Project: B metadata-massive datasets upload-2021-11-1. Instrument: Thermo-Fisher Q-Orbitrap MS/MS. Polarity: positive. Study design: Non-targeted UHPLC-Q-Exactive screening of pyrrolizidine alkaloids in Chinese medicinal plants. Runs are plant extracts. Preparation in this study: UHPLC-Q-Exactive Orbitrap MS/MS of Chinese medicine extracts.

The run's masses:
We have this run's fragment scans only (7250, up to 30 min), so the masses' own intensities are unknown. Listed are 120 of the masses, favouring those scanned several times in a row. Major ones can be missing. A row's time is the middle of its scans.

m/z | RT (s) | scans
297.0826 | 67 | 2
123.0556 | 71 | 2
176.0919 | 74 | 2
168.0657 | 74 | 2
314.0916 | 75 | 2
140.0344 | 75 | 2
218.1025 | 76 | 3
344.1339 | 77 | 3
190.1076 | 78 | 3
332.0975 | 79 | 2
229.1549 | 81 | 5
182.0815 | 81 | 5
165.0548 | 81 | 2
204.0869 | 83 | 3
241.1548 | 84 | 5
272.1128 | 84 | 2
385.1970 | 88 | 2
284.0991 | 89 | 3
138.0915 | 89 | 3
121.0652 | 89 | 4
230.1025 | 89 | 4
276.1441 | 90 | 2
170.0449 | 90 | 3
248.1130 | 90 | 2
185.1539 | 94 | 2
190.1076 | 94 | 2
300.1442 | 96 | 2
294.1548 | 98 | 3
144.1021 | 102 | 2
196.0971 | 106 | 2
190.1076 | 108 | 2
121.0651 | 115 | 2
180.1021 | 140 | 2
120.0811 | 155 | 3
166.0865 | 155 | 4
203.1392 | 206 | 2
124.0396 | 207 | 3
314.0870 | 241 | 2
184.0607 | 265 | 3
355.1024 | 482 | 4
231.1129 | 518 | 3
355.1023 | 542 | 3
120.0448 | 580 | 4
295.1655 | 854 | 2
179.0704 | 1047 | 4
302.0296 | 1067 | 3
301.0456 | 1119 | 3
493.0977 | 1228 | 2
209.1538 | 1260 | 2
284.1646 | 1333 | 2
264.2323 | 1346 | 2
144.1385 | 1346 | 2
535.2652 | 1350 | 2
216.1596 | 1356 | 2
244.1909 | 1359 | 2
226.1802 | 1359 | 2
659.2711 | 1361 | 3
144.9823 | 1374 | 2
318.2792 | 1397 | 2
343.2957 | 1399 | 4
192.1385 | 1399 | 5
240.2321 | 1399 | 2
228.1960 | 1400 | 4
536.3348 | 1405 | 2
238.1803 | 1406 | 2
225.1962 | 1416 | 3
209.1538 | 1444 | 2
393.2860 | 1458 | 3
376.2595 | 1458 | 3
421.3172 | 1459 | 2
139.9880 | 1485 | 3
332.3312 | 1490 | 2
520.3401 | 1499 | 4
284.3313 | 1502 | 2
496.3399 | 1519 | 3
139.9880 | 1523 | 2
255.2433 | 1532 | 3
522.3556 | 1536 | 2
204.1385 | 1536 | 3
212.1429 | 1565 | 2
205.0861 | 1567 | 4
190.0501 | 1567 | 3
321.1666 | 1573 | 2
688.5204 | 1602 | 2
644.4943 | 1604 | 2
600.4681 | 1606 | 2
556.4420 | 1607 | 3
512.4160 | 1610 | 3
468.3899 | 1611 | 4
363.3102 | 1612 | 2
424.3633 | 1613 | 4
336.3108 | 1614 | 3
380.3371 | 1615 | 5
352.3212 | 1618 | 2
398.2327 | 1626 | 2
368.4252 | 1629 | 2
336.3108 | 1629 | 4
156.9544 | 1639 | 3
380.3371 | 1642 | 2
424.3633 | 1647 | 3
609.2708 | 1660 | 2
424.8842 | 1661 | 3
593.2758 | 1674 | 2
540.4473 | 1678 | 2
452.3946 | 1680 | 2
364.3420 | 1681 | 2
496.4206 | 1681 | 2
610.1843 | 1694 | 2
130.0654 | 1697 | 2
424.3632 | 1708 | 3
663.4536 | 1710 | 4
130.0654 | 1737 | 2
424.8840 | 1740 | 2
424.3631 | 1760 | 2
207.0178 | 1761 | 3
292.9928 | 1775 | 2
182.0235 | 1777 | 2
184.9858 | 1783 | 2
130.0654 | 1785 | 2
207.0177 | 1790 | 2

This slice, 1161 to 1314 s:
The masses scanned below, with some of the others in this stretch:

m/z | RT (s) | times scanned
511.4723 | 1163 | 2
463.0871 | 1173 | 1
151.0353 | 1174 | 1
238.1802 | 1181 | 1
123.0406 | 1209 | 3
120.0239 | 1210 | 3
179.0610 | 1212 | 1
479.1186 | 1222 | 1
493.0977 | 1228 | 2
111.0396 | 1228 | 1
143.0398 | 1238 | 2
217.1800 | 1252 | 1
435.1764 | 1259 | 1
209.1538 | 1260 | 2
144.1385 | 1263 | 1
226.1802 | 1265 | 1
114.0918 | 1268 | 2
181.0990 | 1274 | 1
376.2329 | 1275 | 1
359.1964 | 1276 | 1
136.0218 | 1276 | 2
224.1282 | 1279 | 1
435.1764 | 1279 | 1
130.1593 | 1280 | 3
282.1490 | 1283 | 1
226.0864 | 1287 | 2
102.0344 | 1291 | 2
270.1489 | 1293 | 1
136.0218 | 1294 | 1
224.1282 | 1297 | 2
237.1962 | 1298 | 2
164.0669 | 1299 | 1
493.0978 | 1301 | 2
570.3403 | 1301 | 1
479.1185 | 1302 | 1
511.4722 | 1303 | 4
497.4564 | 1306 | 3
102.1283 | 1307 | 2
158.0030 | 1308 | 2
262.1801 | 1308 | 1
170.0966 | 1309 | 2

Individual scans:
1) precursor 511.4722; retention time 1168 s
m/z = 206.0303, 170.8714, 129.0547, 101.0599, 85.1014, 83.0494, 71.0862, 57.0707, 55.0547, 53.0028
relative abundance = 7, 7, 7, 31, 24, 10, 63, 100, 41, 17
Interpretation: Ion formula C32H63O4+; adduct and structure open. Confidence 0.98.
Peak formulas, by exact mass: m/z 53.0028 C3HO+ | m/z 55.0547 C4H7+ | m/z 57.0707 C4H9+ | m/z 71.0862 C5H11+ | m/z 83.0494 C5H7O+ | m/z 85.1014 C6H13+ | m/z 101.0599 C5H9O2+ | m/z 129.0547 C6H9O3+

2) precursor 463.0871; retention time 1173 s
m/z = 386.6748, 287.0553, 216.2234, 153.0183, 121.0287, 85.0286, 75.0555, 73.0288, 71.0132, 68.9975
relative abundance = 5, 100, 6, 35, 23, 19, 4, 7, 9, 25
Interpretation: C21H18O12, [M+H]+: Kaempferol 3-glucuronide or an isomer (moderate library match). O=C(O)C1OC(Oc2c(-c3ccc(O)cc3)oc3cc(O)cc(O)c3c2=O)C(O)C(O)C1O.
Peak formulas, by exact mass: m/z 68.9975 C3HO2+ | m/z 71.0132 C3H3O2+ | m/z 73.0288 C3H5O2+ | m/z 85.0286 C4H5O2+ | m/z 121.0287 C7H5O2+ | m/z 153.0183 C7H5O4+ | m/z 287.0553 C15H11O6+ loss of C6H8O6

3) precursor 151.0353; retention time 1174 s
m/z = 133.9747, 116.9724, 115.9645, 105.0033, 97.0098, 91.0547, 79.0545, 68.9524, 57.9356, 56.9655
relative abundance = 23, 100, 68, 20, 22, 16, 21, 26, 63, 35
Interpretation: Small ions: 79.0545 C6H7+.

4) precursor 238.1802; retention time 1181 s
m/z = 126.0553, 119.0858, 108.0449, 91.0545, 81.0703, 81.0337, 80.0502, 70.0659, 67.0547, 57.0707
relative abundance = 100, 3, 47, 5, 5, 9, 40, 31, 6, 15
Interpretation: C14H24NO2+; most likely C14H23NO2 as [M+H]+. No structure assigned. Confidence 0.96.
Peak formulas, by exact mass: m/z 57.0707 C4H9+ loss of C10H15NO2 | m/z 67.0547 C5H7+ loss of C9H17NO2 | m/z 70.0659 C4H8N+ loss of C10H16O2 | m/z 80.0502 C5H6N+ loss of C9H18O2 | m/z 81.0337 C5H5O+ loss of C9H19NO | m/z 81.0703 C6H9+ loss of C8H15NO2 | m/z 91.0545 C7H7+ loss of C7H17NO2 | m/z 108.0449 C6H6NO+ loss of C8H18O | m/z 126.0553 C6H8NO2+ loss of C8H16

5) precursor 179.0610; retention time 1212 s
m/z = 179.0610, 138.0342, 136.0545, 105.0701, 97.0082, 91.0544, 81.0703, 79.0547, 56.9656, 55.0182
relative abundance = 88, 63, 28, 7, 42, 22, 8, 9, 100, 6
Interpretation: Neutral losses: HNCO to 136.0545. Small ions: 105.0701 C8H9+, 91.0544 C7H7+, 79.0547 C6H7+.

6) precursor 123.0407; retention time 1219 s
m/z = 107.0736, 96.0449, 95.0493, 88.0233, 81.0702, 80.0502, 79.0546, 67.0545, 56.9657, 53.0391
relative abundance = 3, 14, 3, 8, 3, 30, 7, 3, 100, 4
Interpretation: Unassigned.

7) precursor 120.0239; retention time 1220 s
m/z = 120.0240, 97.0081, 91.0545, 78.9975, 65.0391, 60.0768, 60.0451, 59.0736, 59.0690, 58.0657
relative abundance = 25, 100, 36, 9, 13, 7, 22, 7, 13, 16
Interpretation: No annotation.

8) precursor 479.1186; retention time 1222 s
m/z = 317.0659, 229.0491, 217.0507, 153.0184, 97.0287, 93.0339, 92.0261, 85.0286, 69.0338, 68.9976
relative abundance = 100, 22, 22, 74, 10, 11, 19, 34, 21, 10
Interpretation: Formula C22H22O12, ion [M+H]+. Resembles Isorhamnetin-3-O-glucoside (COc1cc(-c2oc3cc(O)cc(O)c3c(=O)c2OC2OC(CO)C(O)C(O)C2O)ccc1O) but not peak for peak; possibly an isomer.
Peak formulas, by exact mass: m/z 68.9976 C3HO2+ | m/z 69.0338 C4H5O+ | m/z 85.0286 C4H5O2+ | m/z 92.0261 C6H4O+• | m/z 93.0339 C6H5O+ | m/z 97.0287 C5H5O2+ | m/z 153.0184 C7H5O4+ | m/z 217.0507 C12H9O4+ | m/z 317.0659 C16H13O7+ loss of C6H10O5

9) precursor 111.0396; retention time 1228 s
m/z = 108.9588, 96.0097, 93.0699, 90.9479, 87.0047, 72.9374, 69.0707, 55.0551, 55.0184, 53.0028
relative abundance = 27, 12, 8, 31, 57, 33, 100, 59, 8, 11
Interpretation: Not annotated.

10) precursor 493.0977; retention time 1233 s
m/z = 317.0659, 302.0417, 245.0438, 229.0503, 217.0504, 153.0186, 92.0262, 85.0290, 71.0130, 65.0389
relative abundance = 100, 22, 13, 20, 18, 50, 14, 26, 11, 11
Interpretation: Tentatively CC(=O)OC1OC(Oc2c(-c3ccc(O)c(O)c3)oc3cc(O)cc(O)c3c2=O)C(O)C(O)C1O or a related isomer (C22H20O13, [M+H]+). Confidence 0.52. Likely class: Flavonoids. A better scan would help confirm this.
Possible structures for C22H20O13 [M+H]+ (probability): CC(=O)OC1OC(Oc2c(-c3ccc(O)c(O)c3)oc3cc(O)cc(O)c3c2=O)C(O)C(O)C1O: 30% | Methyl quercitin glucuronide, COC(=O)C1OC(Oc2c(-c3ccc(O)c(O)c3)oc3cc(O)cc(O)c3c2=O)C(O)C(O)C1O: 10% | COC1OC(C(=O)Oc2c(-c3ccc(O)c(O)c3)oc3cc(O)cc(O)c3c2=O)C(O)C(O)C1O (in silico): 5% | not listed: 55%
Peak formulas, by exact mass: m/z 65.0389 C5H5+ | m/z 71.0130 C3H3O2+ | m/z 85.0290 C4H5O2+ | m/z 92.0262 C6H4O+• | m/z 153.0186 C7H5O4+ | m/z 217.0504 C12H9O4+ | m/z 229.0503 C13H9O4+ | m/z 317.0659 C16H13O7+ loss of C6H8O6

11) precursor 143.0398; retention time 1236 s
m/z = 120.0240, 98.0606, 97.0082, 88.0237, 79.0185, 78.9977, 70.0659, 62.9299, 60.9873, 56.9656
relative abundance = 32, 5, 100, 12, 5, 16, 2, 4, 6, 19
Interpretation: Small ions: 98.0606 C5H8NO+.

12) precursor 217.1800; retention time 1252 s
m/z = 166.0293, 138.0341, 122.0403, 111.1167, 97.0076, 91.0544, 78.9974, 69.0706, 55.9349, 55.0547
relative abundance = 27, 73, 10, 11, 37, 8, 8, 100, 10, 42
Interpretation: C12H25O3+; most likely C12H24O3 as [M+H]+. No structure assigned. Confidence 0.95.
Possible structures for C12H24O3 [M+H]+ (probability): CC(C)C(=O)OCC(C)(C)C(O)C(C)C: 7% | (1-hydroxy-2,2,4-trimethylpentan-3-yl) 2-methylpropanoate, CC(C)C(=O)OC(C(C)C)C(C)(C)CO: 4% | not listed: 89%
Peak formulas, by exact mass: m/z 55.0547 C4H7+ loss of C8H18O3 | m/z 69.0706 C5H9+ loss of C7H16O3 | m/z 91.0544 C7H7+ | m/z 111.1167 C8H15+ loss of C4H10O3

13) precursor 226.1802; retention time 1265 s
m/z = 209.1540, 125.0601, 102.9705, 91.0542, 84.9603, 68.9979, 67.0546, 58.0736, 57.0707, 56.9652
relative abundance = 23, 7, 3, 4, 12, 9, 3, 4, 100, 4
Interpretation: C13H24NO2+; most likely C13H20O2 as [M+NH4]+. No structure assigned. Confidence 0.96.
Possible structures for C13H20O2 [M+NH4]+ (probability): 4,6-ditert-butylpyran-2-one, CC(C)(C)c1cc(C(C)(C)C)oc(=O)c1: 6% | 4,5-ditert-butylpyran-2-one, CC(C)(C)c1coc(=O)cc1C(C)(C)C: 4% | not listed: 90%
Peak formulas, by exact mass: m/z 57.0707 C4H9+ loss of C9H15NO2 | m/z 68.9979 C3HO2+ loss of C10H23N | m/z 125.0601 C7H9O2+ loss of C6H15N | m/z 209.1540 C13H21O2+ loss of NH3

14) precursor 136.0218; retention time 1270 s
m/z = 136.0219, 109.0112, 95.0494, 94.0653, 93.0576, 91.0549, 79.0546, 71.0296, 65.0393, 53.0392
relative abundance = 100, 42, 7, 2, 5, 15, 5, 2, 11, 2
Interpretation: Ion formula probably C7H6NS+. The call may need more than this one scan. Confidence 0.84.
Peak formulas, by exact mass: m/z 65.0393 C5H5+ loss of C2HNS | m/z 109.0112 C6H5S+ loss of HCN | m/z 136.0219 precursor

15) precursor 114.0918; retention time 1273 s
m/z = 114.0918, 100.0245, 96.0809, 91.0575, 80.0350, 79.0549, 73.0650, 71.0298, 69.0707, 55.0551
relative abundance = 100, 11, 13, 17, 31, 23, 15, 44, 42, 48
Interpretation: Ion formula C6H12NO+; adduct and structure open. Confidence 0.99.
Peak formulas, by exact mass: m/z 55.0551 C4H7+ loss of C2H5NO | m/z 69.0707 C5H9+ loss of CH3NO | m/z 73.0650 C4H9O+ loss of C2H3N | m/z 79.0549 C6H7+ loss of H2O + NH3 | m/z 96.0809 C6H10N+ loss of H2O | m/z 114.0918 precursor

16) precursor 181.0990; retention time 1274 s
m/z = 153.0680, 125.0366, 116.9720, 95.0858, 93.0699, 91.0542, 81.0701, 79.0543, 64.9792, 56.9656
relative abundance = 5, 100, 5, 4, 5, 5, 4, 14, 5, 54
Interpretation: Ion formula probably C7H18O3P+. Confidence 0.69.
Possible structures for C7H17O3P [M+H]+ (probability): 1-diethoxyphosphorylpropane, CCCP(=O)(OCC)OCC: 27% | 2-diethoxyphosphorylpropane, CCOP(=O)(OCC)C(C)C: 3% | not listed: 70%
Peak formulas, by exact mass: m/z 79.0543 C6H7+ | m/z 91.0542 C7H7+ | m/z 93.0699 C7H9+ | m/z 125.0366 C3H10O3P+ loss of C4H8 | m/z 153.0680 C5H14O3P+ loss of C2H4

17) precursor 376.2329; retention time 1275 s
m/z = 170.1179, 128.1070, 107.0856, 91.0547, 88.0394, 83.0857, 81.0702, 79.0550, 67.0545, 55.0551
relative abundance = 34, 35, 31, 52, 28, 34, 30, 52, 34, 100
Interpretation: Ion formula probably C18H34NO7+. Confidence 0.80.
Peak formulas, by exact mass: m/z 55.0551 C4H7+ | m/z 67.0545 C5H7+ | m/z 79.0550 C6H7+ | m/z 81.0702 C6H9+ | m/z 83.0857 C6H11+ | m/z 88.0394 C3H6NO2+ | m/z 91.0547 C7H7+ | m/z 107.0856 C8H11+ | m/z 128.1070 C7H14NO+ | m/z 170.1179 C9H16NO2+

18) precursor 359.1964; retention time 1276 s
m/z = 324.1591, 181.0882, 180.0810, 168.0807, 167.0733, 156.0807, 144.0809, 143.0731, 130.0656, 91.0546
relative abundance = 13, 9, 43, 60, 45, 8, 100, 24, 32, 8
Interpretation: C20H27N2O4+; most likely C20H26N2O4 as [M+H]+. No structure assigned. Confidence 0.93.
Possible structures for C20H26N2O4 [M+H]+ (probability): O=C(O)CCCCCCCC1NC(C(=O)O)Cc2c1[nH]c1ccccc21 (in silico): 10% | not listed: 90%
Peak formulas, by exact mass: m/z 91.0546 C7H7+ | m/z 130.0656 C9H8N+ | m/z 143.0731 C10H9N+• | m/z 144.0809 C10H10N+ | m/z 156.0807 C11H10N+ | m/z 167.0733 C12H9N+• | m/z 168.0807 C12H10N+ loss of C8H17NO4 | m/z 180.0810 C13H10N+ loss of C7H17NO4

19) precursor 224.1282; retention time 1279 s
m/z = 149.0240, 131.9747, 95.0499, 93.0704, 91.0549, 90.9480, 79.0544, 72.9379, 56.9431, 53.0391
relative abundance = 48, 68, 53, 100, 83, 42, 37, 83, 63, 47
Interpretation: Ion formula C12H18NO3+; adduct and structure open. Confidence 0.97.
Peak formulas, by exact mass: m/z 53.0391 C4H5+ loss of C8H13NO3 | m/z 79.0544 C6H7+ loss of C6H11NO3 | m/z 91.0549 C7H7+ loss of C5H11NO3 | m/z 93.0704 C7H9+ loss of C5H9NO3 | m/z 95.0499 C6H7O+ loss of C6H11NO2

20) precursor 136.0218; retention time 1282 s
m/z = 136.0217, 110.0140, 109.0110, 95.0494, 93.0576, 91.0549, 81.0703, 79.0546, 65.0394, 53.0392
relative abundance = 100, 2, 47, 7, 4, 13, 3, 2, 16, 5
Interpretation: Ion formula C7H6NS+; adduct and structure open. Confidence 1.00. Likely class: Benzothiazoles.
Peak formulas, by exact mass: m/z 65.0394 C5H5+ loss of C2HNS | m/z 109.0110 C6H5S+ loss of HCN | m/z 136.0217 precursor

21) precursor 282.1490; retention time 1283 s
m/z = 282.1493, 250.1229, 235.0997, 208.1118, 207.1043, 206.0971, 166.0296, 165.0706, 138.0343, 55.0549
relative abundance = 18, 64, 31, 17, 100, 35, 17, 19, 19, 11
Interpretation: Ion formula C18H20NO2+; adduct and structure open. Confidence 0.94.
Peak formulas, by exact mass: m/z 55.0549 C4H7+ | m/z 165.0706 C13H9+ loss of C5H11NO2 | m/z 206.0971 C15H12N+ loss of C3H8O2 | m/z 207.1043 C15H13N+• | m/z 208.1118 C15H14N+ loss of C3H6O2 | m/z 235.0997 C16H13NO+• | m/z 250.1229 C17H16NO+ loss of CH4O | m/z 282.1493 precursor

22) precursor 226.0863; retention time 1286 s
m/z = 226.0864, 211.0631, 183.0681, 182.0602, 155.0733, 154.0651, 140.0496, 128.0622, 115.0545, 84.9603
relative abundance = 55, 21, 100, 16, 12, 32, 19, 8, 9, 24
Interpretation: Ion formula C14H12NO2+; adduct and structure open. Confidence 1.00.
Peak formulas, by exact mass: m/z 115.0545 C9H7+ loss of C5H5NO2 | m/z 140.0496 C10H6N+ loss of C4H6O2 | m/z 154.0651 C11H8N+ loss of C3H4O2 | m/z 155.0733 C11H9N+• | m/z 182.0602 C12H8NO+ loss of C2H4O | m/z 183.0681 C12H9NO+• | m/z 211.0631 C13H9NO2+• | m/z 226.0864 precursor

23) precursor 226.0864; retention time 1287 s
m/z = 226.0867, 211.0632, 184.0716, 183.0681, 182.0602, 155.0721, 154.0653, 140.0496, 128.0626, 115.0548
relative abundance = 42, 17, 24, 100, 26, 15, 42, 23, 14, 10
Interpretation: Ion formula C14H12NO2+; adduct and structure open. Confidence 1.00.
Peak formulas, by exact mass: m/z 115.0548 C9H7+ loss of C5H5NO2 | m/z 128.0626 C10H8+• | m/z 140.0496 C10H6N+ loss of C4H6O2 | m/z 154.0653 C11H8N+ loss of C3H4O2 | m/z 182.0602 C12H8NO+ loss of C2H4O | m/z 183.0681 C12H9NO+• | m/z 211.0632 C13H9NO2+• | m/z 226.0867 precursor

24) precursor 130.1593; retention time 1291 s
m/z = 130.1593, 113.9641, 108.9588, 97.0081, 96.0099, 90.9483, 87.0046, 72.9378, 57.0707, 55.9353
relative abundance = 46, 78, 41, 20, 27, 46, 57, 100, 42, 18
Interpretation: Ion formula probably C8H20N+. The call may need more than this one scan. Much of the strong signal is not assigned to this ion.

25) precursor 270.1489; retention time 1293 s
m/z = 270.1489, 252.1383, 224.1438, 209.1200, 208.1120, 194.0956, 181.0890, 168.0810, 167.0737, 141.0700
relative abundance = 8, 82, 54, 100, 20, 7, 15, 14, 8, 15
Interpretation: C17H20NO2+; most likely C17H19NO2 as [M+H]+. No structure assigned. Confidence 0.96.
Peak formulas, by exact mass: m/z 141.0700 C11H9+ loss of C6H11NO2 | m/z 168.0810 C12H10N+ loss of C5H10O2 | m/z 181.0890 C13H11N+• | m/z 208.1120 C15H14N+ loss of C2H6O2 | m/z 209.1200 C15H15N+• | m/z 224.1438 C16H18N+ loss of CH2O2 | m/z 252.1383 C17H18NO+ loss of H2O | m/z 270.1489 precursor

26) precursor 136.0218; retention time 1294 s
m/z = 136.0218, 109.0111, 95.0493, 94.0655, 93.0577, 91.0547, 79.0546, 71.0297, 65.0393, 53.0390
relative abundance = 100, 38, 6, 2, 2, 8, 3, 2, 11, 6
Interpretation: Ion formula C7H6NS+; adduct and structure open. Confidence 1.00. Likely class: Benzothiazoles.
Peak formulas, by exact mass: m/z 65.0393 C5H5+ loss of C2HNS | m/z 109.0111 C6H5S+ loss of HCN | m/z 136.0218 precursor

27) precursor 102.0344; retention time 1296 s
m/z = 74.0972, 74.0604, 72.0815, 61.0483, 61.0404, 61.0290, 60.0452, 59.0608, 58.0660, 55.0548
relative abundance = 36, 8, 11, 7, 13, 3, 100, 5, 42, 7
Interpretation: Unassigned.

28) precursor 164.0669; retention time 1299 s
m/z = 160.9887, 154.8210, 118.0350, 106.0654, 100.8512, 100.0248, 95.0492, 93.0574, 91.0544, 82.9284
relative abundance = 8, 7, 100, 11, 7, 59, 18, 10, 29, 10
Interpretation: Small ions: 95.0492 C6H7O+, 91.0544 C7H7+.

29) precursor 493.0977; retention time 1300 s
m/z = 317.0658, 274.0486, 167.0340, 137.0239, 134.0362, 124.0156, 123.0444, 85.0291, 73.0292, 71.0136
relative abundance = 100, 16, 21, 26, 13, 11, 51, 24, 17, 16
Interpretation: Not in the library, but it fragments like Rhamnetin 3-galactoside (COc1cc(O)c2c(=O)c(OC3OC(CO)C(O)C(O)C3O)c(-c3ccc(O)c(O)c3)oc2c1) offset by +13.9793 = +O -H2. So [M+H]+ of C22H20O13. Reads as CH2 oxidized to a carbonyl. Treat the relationship as a lead only.
Peak formulas, by exact mass: m/z 71.0136 C3H3O2+ | m/z 85.0291 C4H5O2+ | m/z 123.0444 C7H7O2+ | m/z 124.0156 C6H4O3+• | m/z 134.0362 C8H6O2+• | m/z 137.0239 C7H5O3+ | m/z 167.0340 C8H7O4+ | m/z 274.0486 C14H10O6+• | m/z 317.0658 C16H13O7+ loss of C6H8O6

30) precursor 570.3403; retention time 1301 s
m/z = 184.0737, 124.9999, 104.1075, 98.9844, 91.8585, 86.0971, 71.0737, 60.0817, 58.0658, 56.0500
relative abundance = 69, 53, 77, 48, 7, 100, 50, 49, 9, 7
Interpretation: Candidate ion formulas, none certain: C26H53NO10P+ 0.59; C31H49NNaO7+ 0.30. Assuming C26H53NO10P+: peaks explained: 184.0737 C5H15NO4P+, 124.9999 C2H6O4P+, 104.1075 C5H14NO+, 98.9844 H4O4P+, 86.0971 C5H12N+, 60.0817 C3H10N+, 58.0658 C3H8N+, 56.0500 C3H6N+.

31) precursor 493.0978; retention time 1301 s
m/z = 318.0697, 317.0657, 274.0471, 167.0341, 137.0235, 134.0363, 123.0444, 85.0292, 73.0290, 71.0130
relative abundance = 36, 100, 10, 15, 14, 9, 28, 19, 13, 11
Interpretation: C22H21O13+; most likely C22H20O13 as [M+H]+. No structure assigned. A better scan would help confirm this. Confidence 0.93.
Possible structures for C22H20O13 [M+H]+ (probability): COc1cc(O)c2c(=O)c(OC3OC(C(=O)O)C(O)C(O)C3O)c(-c3ccc(O)c(O)c3)oc2c1 (in silico): 19% | not listed: 81%
Peak formulas, by exact mass: m/z 71.0130 C3H3O2+ | m/z 73.0290 C3H5O2+ | m/z 85.0292 C4H5O2+ | m/z 123.0444 C7H7O2+ | m/z 137.0235 C7H5O3+ | m/z 167.0341 C8H7O4+ | m/z 274.0471 C14H10O6+• | m/z 317.0657 C16H13O7+ loss of C6H8O6

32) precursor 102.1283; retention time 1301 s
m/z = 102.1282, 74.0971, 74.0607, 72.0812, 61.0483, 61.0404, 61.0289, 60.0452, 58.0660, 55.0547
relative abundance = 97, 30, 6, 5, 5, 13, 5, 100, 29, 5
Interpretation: Neutral losses: C2H4 to 74.0971. Small ions: 72.0812 C4H10N+.

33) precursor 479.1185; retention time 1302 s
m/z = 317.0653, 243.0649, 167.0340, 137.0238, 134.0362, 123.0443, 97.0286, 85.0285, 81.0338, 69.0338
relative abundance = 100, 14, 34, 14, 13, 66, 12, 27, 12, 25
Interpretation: Ion formula C22H23O12+; adduct and structure open. Confidence 0.99.
Peak formulas, by exact mass: m/z 69.0338 C4H5O+ | m/z 81.0338 C5H5O+ | m/z 85.0285 C4H5O2+ | m/z 97.0286 C5H5O2+ | m/z 123.0443 C7H7O2+ | m/z 134.0362 C8H6O2+• | m/z 137.0238 C7H5O3+ | m/z 167.0340 C8H7O4+ | m/z 243.0649 C14H11O4+

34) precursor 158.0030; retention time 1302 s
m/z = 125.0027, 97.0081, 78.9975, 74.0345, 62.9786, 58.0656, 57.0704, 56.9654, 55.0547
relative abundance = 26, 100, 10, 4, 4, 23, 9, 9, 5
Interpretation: Unknown.

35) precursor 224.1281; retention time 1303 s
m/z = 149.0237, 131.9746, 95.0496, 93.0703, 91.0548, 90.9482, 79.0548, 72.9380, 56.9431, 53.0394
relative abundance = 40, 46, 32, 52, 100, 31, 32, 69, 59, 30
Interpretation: Ion formula C12H18NO3+; adduct and structure open. Confidence 0.97.
Peak formulas, by exact mass: m/z 53.0394 C4H5+ loss of C8H13NO3 | m/z 79.0548 C6H7+ loss of C6H11NO3 | m/z 91.0548 C7H7+ loss of C5H11NO3 | m/z 93.0703 C7H9+ loss of C5H9NO3 | m/z 95.0496 C6H7O+ loss of C6H11NO2

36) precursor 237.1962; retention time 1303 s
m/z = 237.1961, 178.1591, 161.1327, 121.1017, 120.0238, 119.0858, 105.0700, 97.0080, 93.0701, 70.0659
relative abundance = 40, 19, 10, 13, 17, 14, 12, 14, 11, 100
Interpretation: Ion formula probably C14H25N2O+. Confidence 0.54.
Peak formulas, by exact mass: m/z 70.0659 C4H8N+ loss of C10H17NO | m/z 93.0701 C7H9+ loss of C7H16N2O | m/z 105.0700 C8H9+ loss of C6H16N2O | m/z 119.0858 C9H11+ loss of C5H14N2O | m/z 121.1017 C9H13+ loss of C5H12N2O | m/z 161.1327 C12H17+ loss of C2H8N2O | m/z 178.1591 C12H20N+ loss of C2H5NO | m/z 237.1961 precursor

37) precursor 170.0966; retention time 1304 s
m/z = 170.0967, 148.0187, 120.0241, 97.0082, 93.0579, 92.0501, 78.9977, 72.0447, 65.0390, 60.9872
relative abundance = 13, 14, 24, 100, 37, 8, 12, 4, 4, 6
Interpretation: Ion formula C12H12N+; adduct and structure open.

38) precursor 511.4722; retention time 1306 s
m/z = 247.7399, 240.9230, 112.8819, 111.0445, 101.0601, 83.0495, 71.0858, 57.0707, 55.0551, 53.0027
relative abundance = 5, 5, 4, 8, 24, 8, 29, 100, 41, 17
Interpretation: Ion formula probably C32H63O4+. Confidence 0.75.
Peak formulas, by exact mass: m/z 53.0027 C3HO+ | m/z 55.0551 C4H7+ | m/z 57.0707 C4H9+ | m/z 71.0858 C5H11+ | m/z 83.0495 C5H7O+ | m/z 101.0601 C5H9O2+ | m/z 111.0445 C6H7O2+

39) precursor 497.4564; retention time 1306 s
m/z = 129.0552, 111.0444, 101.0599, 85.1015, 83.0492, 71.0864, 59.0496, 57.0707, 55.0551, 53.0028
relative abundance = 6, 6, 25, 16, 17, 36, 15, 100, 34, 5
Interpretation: Ion formula probably C31H61O4+. Confidence 0.81.
Peak formulas, by exact mass: m/z 53.0028 C3HO+ | m/z 55.0551 C4H7+ | m/z 57.0707 C4H9+ | m/z 59.0496 C3H7O+ | m/z 71.0864 C5H11+ | m/z 83.0492 C5H7O+ | m/z 85.1015 C6H13+ | m/z 101.0599 C5H9O2+ | m/z 111.0444 C6H7O2+ | m/z 129.0552 C6H9O3+

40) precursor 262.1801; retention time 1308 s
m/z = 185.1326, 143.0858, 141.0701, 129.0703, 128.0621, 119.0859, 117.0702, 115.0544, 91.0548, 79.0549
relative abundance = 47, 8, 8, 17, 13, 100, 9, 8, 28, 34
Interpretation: C16H24NO2+; most likely C16H20O2 as [M+NH4]+. No structure assigned. Confidence 0.80.
Peak formulas, by exact mass: m/z 79.0549 C6H7+ loss of C10H17NO2 | m/z 91.0548 C7H7+ loss of C9H17NO2 | m/z 115.0544 C9H7+ loss of C7H17NO2 | m/z 117.0702 C9H9+ loss of C7H15NO2 | m/z 119.0859 C9H11+ loss of C7H13NO2 | m/z 128.0621 C10H8+• | m/z 129.0703 C10H9+ loss of C6H15NO2 | m/z 141.0701 C11H9+ | m/z 143.0858 C11H11+ loss of C5H13NO2 | m/z 185.1326 C14H17+ loss of C2H7NO2

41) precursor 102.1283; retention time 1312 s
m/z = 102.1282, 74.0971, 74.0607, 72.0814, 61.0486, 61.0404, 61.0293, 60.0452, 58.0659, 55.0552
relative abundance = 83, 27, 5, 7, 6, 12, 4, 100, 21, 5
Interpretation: Ion formula C6H16N+; adduct and structure open.

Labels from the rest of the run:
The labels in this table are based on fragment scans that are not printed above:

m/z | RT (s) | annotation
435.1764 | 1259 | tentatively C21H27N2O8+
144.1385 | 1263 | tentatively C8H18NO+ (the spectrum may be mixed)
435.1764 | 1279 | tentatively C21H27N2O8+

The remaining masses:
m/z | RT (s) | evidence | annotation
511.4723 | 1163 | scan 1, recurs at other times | C32H63O4+ (perhaps background, or a peak's tail)
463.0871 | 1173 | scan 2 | tentatively Kaempferol 3-glucuronide or an isomer, C21H18O12 [M+H]+
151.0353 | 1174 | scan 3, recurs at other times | no label (perhaps background, or a peak's tail)
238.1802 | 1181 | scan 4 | probably C14H23NO2 [M+H]+
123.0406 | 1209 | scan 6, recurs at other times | no label (perhaps background, or a peak's tail)
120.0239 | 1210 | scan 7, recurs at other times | no label (perhaps background, or a peak's tail)
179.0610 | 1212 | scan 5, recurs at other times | no label (perhaps background, or a peak's tail)
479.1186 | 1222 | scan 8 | tentatively Isorhamnetin-3-O-glucoside or an isomer, C22H22O12 [M+H]+
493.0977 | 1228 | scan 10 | tentatively CC(=O)OC1OC(Oc2c(-c3ccc(O)c(O)c3)oc3cc(O)cc(O)c3c2=O)C(O)C(O)C1O or an isomer, C22H20O13 [M+H]+
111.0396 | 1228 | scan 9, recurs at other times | no label (perhaps background, or a peak's tail)
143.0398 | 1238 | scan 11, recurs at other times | no label (perhaps background, or a peak's tail)
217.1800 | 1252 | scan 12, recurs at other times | probably C12H24O3 [M+H]+ (perhaps background, or a peak's tail)
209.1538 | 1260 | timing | probably [M+H]+ of the molecule that gives 226.1802 (C13H20O2)
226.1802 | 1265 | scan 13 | probably C13H20O2 [M+NH4]+
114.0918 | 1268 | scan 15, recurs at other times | C6H12NO+ (perhaps background, or a peak's tail)
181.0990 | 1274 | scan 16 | tentatively C7H18O3P+
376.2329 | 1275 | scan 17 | tentatively C18H34NO7+
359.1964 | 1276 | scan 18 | probably C20H26N2O4 [M+H]+
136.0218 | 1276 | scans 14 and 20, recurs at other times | tentatively C7H6NS+ (perhaps background, or a peak's tail)
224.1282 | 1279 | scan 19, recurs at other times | C12H18NO3+ (perhaps background, or a peak's tail)
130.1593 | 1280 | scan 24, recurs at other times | tentatively C8H20N+ (the spectrum may be mixed) (perhaps background, or a peak's tail)
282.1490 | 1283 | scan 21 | C18H20NO2+
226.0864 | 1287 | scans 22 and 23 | C14H12NO2+
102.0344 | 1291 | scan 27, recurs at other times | no label (perhaps background, or a peak's tail)
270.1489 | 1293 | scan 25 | probably C17H19NO2 [M+H]+
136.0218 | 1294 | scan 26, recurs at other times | C7H6NS+ (perhaps background, or a peak's tail)
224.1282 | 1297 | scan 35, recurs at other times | C12H18NO3+ (perhaps background, or a peak's tail)
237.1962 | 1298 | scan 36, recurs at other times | tentatively C14H25N2O+ (perhaps background, or a peak's tail)
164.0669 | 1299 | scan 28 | no label
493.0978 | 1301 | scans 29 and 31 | probably C22H20O13 [M+H]+
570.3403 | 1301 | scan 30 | no label
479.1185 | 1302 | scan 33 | C22H23O12+
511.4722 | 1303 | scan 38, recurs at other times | tentatively C32H63O4+ (perhaps background, or a peak's tail)
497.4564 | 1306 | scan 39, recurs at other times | tentatively C31H61O4+ (perhaps background, or a peak's tail)
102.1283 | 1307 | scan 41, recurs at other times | probably C6H16N+ (perhaps background, or a peak's tail)
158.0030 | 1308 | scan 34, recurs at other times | no label (perhaps background, or a peak's tail)
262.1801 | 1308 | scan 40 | probably C16H20O2 [M+NH4]+
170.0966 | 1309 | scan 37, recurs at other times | probably C12H12N+ (perhaps background, or a peak's tail)

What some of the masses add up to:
- At 1265 s, 2 masses probably come from one molecule, C13H20O2: 226.1802 [M+NH4]+ and 209.1538 [M+H]+.